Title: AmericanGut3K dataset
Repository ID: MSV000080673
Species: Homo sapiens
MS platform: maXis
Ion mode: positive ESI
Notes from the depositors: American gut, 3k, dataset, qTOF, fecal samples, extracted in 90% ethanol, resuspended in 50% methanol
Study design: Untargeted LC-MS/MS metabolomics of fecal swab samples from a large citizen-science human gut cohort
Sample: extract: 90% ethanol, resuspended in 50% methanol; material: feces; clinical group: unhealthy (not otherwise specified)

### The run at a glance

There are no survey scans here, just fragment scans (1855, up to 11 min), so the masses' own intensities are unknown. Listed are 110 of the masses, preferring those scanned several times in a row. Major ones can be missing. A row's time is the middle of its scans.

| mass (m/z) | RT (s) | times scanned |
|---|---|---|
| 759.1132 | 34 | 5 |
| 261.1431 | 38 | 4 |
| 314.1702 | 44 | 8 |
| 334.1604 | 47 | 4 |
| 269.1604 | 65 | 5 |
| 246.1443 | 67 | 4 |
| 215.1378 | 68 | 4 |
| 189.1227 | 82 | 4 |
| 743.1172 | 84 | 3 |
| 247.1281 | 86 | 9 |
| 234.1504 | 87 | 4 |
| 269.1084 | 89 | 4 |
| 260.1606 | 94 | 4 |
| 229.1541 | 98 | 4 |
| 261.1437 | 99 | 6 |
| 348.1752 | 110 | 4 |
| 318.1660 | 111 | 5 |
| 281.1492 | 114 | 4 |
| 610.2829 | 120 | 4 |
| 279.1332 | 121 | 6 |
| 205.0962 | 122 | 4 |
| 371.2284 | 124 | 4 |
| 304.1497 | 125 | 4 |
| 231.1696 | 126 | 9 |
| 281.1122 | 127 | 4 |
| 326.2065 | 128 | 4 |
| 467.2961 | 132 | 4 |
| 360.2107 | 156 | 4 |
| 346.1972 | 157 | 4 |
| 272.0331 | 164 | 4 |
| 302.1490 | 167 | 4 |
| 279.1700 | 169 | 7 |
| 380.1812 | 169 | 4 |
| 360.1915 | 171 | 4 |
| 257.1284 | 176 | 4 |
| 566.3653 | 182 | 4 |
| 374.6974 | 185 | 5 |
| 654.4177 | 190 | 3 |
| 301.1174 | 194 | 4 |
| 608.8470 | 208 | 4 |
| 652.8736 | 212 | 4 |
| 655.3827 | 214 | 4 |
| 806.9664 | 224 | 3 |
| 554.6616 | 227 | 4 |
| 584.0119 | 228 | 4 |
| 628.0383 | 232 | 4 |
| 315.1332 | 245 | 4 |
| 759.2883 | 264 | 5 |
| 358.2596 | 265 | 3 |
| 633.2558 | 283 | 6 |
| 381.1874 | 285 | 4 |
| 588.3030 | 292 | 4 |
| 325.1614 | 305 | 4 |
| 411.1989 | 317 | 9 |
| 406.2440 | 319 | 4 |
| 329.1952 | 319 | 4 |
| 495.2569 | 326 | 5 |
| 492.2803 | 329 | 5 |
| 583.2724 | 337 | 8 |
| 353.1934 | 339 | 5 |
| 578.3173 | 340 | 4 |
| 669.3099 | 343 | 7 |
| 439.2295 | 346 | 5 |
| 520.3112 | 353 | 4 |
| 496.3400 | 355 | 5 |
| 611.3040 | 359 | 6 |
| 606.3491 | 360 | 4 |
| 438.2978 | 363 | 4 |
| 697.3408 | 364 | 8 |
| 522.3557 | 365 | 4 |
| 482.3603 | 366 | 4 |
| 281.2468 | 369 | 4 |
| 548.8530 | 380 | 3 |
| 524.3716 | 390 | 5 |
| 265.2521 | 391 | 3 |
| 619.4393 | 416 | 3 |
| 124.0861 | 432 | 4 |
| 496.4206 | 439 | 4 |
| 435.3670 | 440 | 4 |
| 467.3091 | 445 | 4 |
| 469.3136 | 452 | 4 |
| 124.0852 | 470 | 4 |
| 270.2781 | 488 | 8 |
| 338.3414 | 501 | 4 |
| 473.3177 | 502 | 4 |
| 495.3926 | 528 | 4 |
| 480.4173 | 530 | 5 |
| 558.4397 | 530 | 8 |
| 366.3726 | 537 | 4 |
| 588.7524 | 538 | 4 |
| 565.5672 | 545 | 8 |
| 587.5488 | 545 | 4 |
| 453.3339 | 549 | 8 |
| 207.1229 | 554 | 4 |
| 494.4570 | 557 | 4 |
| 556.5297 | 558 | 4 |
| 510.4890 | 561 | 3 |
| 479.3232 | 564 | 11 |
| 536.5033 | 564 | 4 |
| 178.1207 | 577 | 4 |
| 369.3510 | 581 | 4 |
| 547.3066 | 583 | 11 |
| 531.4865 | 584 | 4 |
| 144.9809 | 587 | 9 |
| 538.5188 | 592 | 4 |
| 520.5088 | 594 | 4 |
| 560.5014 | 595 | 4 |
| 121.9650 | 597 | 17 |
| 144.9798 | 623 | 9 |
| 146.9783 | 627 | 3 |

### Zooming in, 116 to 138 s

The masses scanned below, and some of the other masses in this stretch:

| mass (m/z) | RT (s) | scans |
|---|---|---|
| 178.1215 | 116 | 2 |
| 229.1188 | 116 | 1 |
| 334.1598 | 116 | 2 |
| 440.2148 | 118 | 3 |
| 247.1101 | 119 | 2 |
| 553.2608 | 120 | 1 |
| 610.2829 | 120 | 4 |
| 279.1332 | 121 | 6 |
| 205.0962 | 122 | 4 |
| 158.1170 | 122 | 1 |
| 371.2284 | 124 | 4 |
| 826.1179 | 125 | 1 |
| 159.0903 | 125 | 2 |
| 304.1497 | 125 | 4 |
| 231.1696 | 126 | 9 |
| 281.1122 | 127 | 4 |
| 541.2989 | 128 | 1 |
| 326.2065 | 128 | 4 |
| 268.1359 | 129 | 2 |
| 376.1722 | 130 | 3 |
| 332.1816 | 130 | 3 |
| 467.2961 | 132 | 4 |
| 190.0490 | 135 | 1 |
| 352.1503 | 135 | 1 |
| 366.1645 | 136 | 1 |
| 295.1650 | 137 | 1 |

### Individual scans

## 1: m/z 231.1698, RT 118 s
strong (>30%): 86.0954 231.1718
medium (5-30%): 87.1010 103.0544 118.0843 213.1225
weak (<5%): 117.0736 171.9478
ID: Small ions: 86.0954 C5H12N+. Commonly read as 86.0954 (leucine or isoleucine immonium), though other structures fit. Candidate ion formulas, none certain: C11H23N2O3+ 0.78. If right, neutral C11H22N2O3, [M+H]+. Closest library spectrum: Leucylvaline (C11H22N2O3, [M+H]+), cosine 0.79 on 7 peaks; too weak to name it.

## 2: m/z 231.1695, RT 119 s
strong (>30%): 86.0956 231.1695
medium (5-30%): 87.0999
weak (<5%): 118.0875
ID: Likely formula C11H22N2O3 ([M+H]+, ion C11H23N2O3+). Likely class: Carboxylic acids and derivatives. A better scan would help confirm this.

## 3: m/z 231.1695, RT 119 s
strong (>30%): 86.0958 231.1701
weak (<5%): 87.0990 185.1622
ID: Likely formula C11H22N2O3 ([M+H]+, ion C11H23N2O3+). Likely class: Carboxylic acids and derivatives. A better scan would help confirm this.

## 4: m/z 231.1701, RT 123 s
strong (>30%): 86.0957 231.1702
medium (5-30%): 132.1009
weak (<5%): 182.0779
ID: [M+H]+ of C11H22N2O3; probably ValylIsoleucine, CCC(C)C(NC(=O)C(N)C(C)C)C(=O)O or a near isomer. Likely class: Carboxylic acids and derivatives. A better scan would help confirm this.

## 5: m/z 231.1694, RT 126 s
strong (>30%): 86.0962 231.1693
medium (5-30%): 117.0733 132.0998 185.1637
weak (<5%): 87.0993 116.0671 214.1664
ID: Losses from the precursor: CH2O2 to 185.1637. Likely formula C11H22N2O3 ([M+H]+, ion C11H23N2O3+). Likely class: Carboxylic acids and derivatives. A better scan would help confirm this.
Ranked candidates for C11H22N2O3 [M+H]+:
Valylleucine, CC(C)CC(NC(=O)C(N)C(C)C)C(=O)O: 0.07
ValylIsoleucine, CCC(C)C(NC(=O)C(N)C(C)C)C(=O)O: 0.06
Leucylvaline, CC(C)CC(N)C(=O)NC(C(=O)O)C(C)C: 0.05
CCCCNCC(=O)NC(C(=O)O)C(C)C: 0.03
2-(5-aminopentanoylamino)-4-methylpentanoic acid, CC(C)CC(NC(=O)CCCCN)C(=O)O: 0.03
something else: 0.76

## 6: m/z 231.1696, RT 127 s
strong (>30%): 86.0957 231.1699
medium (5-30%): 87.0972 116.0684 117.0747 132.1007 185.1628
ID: Ion formula C11H23N2O3+; adduct and structure open. Likely class: Carboxylic acids and derivatives.

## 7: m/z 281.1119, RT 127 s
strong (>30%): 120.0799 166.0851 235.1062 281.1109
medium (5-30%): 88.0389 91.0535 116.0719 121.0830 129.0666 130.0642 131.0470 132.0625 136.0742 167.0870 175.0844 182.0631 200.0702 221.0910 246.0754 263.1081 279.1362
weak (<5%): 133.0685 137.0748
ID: Level 3: C13H16N2O5 | [M+H]+ | Asp-Phe or isomer | NC(CC(=O)O)C(=O)NC(Cc1ccccc1)C(=O)O. Class: Organic acids and derivatives / Carboxylic acids and derivatives.

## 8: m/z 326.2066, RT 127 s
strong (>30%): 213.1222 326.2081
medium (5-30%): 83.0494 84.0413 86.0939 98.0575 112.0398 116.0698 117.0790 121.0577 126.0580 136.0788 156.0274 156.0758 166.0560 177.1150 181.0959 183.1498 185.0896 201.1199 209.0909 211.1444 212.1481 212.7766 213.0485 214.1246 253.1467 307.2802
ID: Likely formula C16H27N3O4 ([M+H]+, ion C16H28N3O4+).
Ranked candidates for C16H27N3O4 [M+H]+:
Ile-Pro-Pro, CCC(C)C(N)C(=O)N1CCCC1C(=O)N1CCCC1C(=O)O: 0.38
Leu-Pro-Pro, CC(C)CC(N)C(=O)N1CCCC1C(=O)N1CCCC1C(=O)O: 0.29
something else: 0.33

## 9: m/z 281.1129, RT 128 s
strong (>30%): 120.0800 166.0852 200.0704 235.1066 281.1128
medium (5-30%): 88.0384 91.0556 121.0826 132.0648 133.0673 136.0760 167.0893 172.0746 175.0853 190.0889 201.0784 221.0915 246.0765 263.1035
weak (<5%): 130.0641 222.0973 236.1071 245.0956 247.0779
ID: Level 2: Asp-Phe | C13H16N2O5 | [M+H]+ | NC(CC(=O)O)C(=O)NC(Cc1ccccc1)C(=O)O. Class: Organic acids and derivatives / Carboxylic acids and derivatives.

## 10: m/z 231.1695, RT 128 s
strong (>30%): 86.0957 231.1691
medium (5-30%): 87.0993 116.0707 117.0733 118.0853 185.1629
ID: Ion formula C11H23N2O3+; adduct and structure open. Likely class: Carboxylic acids and derivatives.

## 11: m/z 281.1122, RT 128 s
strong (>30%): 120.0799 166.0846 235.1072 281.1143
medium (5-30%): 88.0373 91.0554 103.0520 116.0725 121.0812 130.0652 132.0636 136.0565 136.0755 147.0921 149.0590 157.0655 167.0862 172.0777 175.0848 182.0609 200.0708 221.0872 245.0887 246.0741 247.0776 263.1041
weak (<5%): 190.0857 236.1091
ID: C13H16N2O5, [M+H]+: Asp-Phe or an isomer (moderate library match). NC(CC(=O)O)C(=O)NC(Cc1ccccc1)C(=O)O. Compound class: Carboxylic acids and derivatives.

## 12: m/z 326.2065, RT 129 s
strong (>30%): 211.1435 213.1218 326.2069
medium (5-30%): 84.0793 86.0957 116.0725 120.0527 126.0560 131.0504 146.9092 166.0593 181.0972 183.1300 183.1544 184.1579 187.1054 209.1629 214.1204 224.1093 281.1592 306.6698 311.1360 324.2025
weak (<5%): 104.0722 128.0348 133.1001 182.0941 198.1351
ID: Likely formula C16H27N3O4 ([M+H]+, ion C16H28N3O4+).

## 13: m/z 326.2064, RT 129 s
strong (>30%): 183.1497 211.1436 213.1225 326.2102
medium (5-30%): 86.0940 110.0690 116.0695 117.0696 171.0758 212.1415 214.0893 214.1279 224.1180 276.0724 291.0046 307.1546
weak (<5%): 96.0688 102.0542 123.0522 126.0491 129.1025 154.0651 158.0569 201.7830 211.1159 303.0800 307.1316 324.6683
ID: Likely formula C16H27N3O4 ([M+H]+, ion C16H28N3O4+). Likely class: Polypeptides.
Ranked candidates for C16H27N3O4 [M+H]+:
Ile-Pro-Pro, CCC(C)C(N)C(=O)N1CCCC1C(=O)N1CCCC1C(=O)O: 0.47
Leu-Pro-Pro, CC(C)CC(N)C(=O)N1CCCC1C(=O)N1CCCC1C(=O)O: 0.32
something else: 0.21

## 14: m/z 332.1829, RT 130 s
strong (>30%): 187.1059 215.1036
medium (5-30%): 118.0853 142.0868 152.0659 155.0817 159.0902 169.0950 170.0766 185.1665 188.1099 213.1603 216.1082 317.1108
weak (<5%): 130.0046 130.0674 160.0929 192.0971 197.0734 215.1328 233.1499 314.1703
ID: Small ions: 159.0902 C10H11N2+, 118.0853 C5H12NO2+.

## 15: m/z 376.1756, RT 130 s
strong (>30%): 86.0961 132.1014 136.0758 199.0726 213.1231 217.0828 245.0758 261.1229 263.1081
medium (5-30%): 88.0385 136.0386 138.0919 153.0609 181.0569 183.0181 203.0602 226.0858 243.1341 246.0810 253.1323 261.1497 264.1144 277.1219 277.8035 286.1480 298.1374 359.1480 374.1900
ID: Losses from the precursor: NH3 to 359.1480. Small ions: 136.0758 C8H10NO+, 88.0385 C3H6NO2+, 86.0961 C5H12N+. Commonly read as 136.0758 (tyrosine immonium), 86.0961 (leucine or isoleucine immonium), though other structures fit.

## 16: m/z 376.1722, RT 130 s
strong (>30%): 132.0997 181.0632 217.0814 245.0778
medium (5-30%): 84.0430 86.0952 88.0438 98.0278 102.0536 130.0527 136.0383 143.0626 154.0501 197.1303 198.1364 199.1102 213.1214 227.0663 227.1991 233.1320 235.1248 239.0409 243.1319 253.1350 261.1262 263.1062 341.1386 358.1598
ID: Losses from the precursor: H2O to 358.1598. Likely formula C15H25N3O8 ([M+H]+, ion C15H26N3O8+). A better scan would help confirm this.

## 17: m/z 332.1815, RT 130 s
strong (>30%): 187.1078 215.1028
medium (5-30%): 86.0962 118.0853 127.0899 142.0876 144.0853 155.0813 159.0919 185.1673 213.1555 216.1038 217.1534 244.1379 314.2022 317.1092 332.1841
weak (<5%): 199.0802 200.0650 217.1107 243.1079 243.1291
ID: Ion formula probably C14H26N3O6+.
Ranked candidates for C14H25N3O6 [M+H]+:
Asp-Val-Val, CC(C)C(NC(=O)C(NC(=O)C(N)CC(=O)O)C(C)C)C(=O)O: 0.19
something else: 0.81

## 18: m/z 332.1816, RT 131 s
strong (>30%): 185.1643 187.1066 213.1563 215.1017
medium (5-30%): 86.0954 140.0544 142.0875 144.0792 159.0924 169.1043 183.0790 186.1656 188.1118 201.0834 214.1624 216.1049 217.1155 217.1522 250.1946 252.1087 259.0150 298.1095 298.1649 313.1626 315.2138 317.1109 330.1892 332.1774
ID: Ion formula probably C14H26N3O6+.

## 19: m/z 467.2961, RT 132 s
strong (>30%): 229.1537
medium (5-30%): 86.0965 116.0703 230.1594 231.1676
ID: Small ions: 116.0703 C5H10NO2+, 86.0965 C5H12N+.

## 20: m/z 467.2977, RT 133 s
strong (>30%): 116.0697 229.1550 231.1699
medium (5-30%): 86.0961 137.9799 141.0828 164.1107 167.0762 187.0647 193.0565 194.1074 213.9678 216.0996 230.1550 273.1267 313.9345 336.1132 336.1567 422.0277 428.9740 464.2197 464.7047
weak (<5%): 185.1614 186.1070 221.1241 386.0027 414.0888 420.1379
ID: Small ions: 116.0697 C5H10NO2+, 86.0961 C5H12N+.

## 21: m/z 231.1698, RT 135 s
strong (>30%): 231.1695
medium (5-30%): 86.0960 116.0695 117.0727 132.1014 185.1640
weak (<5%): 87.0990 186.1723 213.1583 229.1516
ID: Ion formula C11H23N2O3+; adduct and structure open. Likely class: Carboxylic acids and derivatives.

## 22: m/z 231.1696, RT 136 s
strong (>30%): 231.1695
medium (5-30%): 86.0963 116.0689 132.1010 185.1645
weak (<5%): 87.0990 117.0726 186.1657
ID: Ion formula C11H23N2O3+; adduct and structure open. Likely class: Carboxylic acids and derivatives.

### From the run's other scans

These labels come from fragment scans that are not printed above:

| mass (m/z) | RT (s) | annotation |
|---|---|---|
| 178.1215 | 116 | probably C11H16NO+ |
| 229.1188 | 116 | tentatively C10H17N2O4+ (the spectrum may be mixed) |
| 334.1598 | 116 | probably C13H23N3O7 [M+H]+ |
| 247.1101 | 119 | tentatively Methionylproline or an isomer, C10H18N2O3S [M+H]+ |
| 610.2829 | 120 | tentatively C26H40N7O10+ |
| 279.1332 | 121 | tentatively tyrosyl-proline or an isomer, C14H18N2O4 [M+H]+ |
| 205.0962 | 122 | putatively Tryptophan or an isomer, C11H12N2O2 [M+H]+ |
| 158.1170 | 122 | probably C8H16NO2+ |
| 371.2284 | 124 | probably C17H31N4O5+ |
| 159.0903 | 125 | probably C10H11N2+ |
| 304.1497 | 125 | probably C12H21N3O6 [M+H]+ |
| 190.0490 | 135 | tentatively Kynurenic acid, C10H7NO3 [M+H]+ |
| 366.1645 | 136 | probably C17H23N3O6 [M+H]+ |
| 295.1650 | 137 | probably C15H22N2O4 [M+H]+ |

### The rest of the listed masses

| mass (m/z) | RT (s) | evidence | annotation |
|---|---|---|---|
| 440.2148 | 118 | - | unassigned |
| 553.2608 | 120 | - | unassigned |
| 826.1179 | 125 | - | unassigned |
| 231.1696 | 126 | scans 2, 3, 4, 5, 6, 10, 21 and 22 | likely ValylIsoleucine or an isomer, C11H22N2O3 [M+H]+ |
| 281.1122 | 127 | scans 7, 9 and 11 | putatively Asp-Phe, C13H16N2O5 [M+H]+ |
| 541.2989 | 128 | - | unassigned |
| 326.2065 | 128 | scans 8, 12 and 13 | probably C16H27N3O4 [M+H]+ |
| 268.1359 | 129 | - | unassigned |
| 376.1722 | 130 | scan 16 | probably C15H25N3O8 [M+H]+ |
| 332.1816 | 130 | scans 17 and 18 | tentatively C14H26N3O6+ |
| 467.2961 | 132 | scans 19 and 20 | unassigned |
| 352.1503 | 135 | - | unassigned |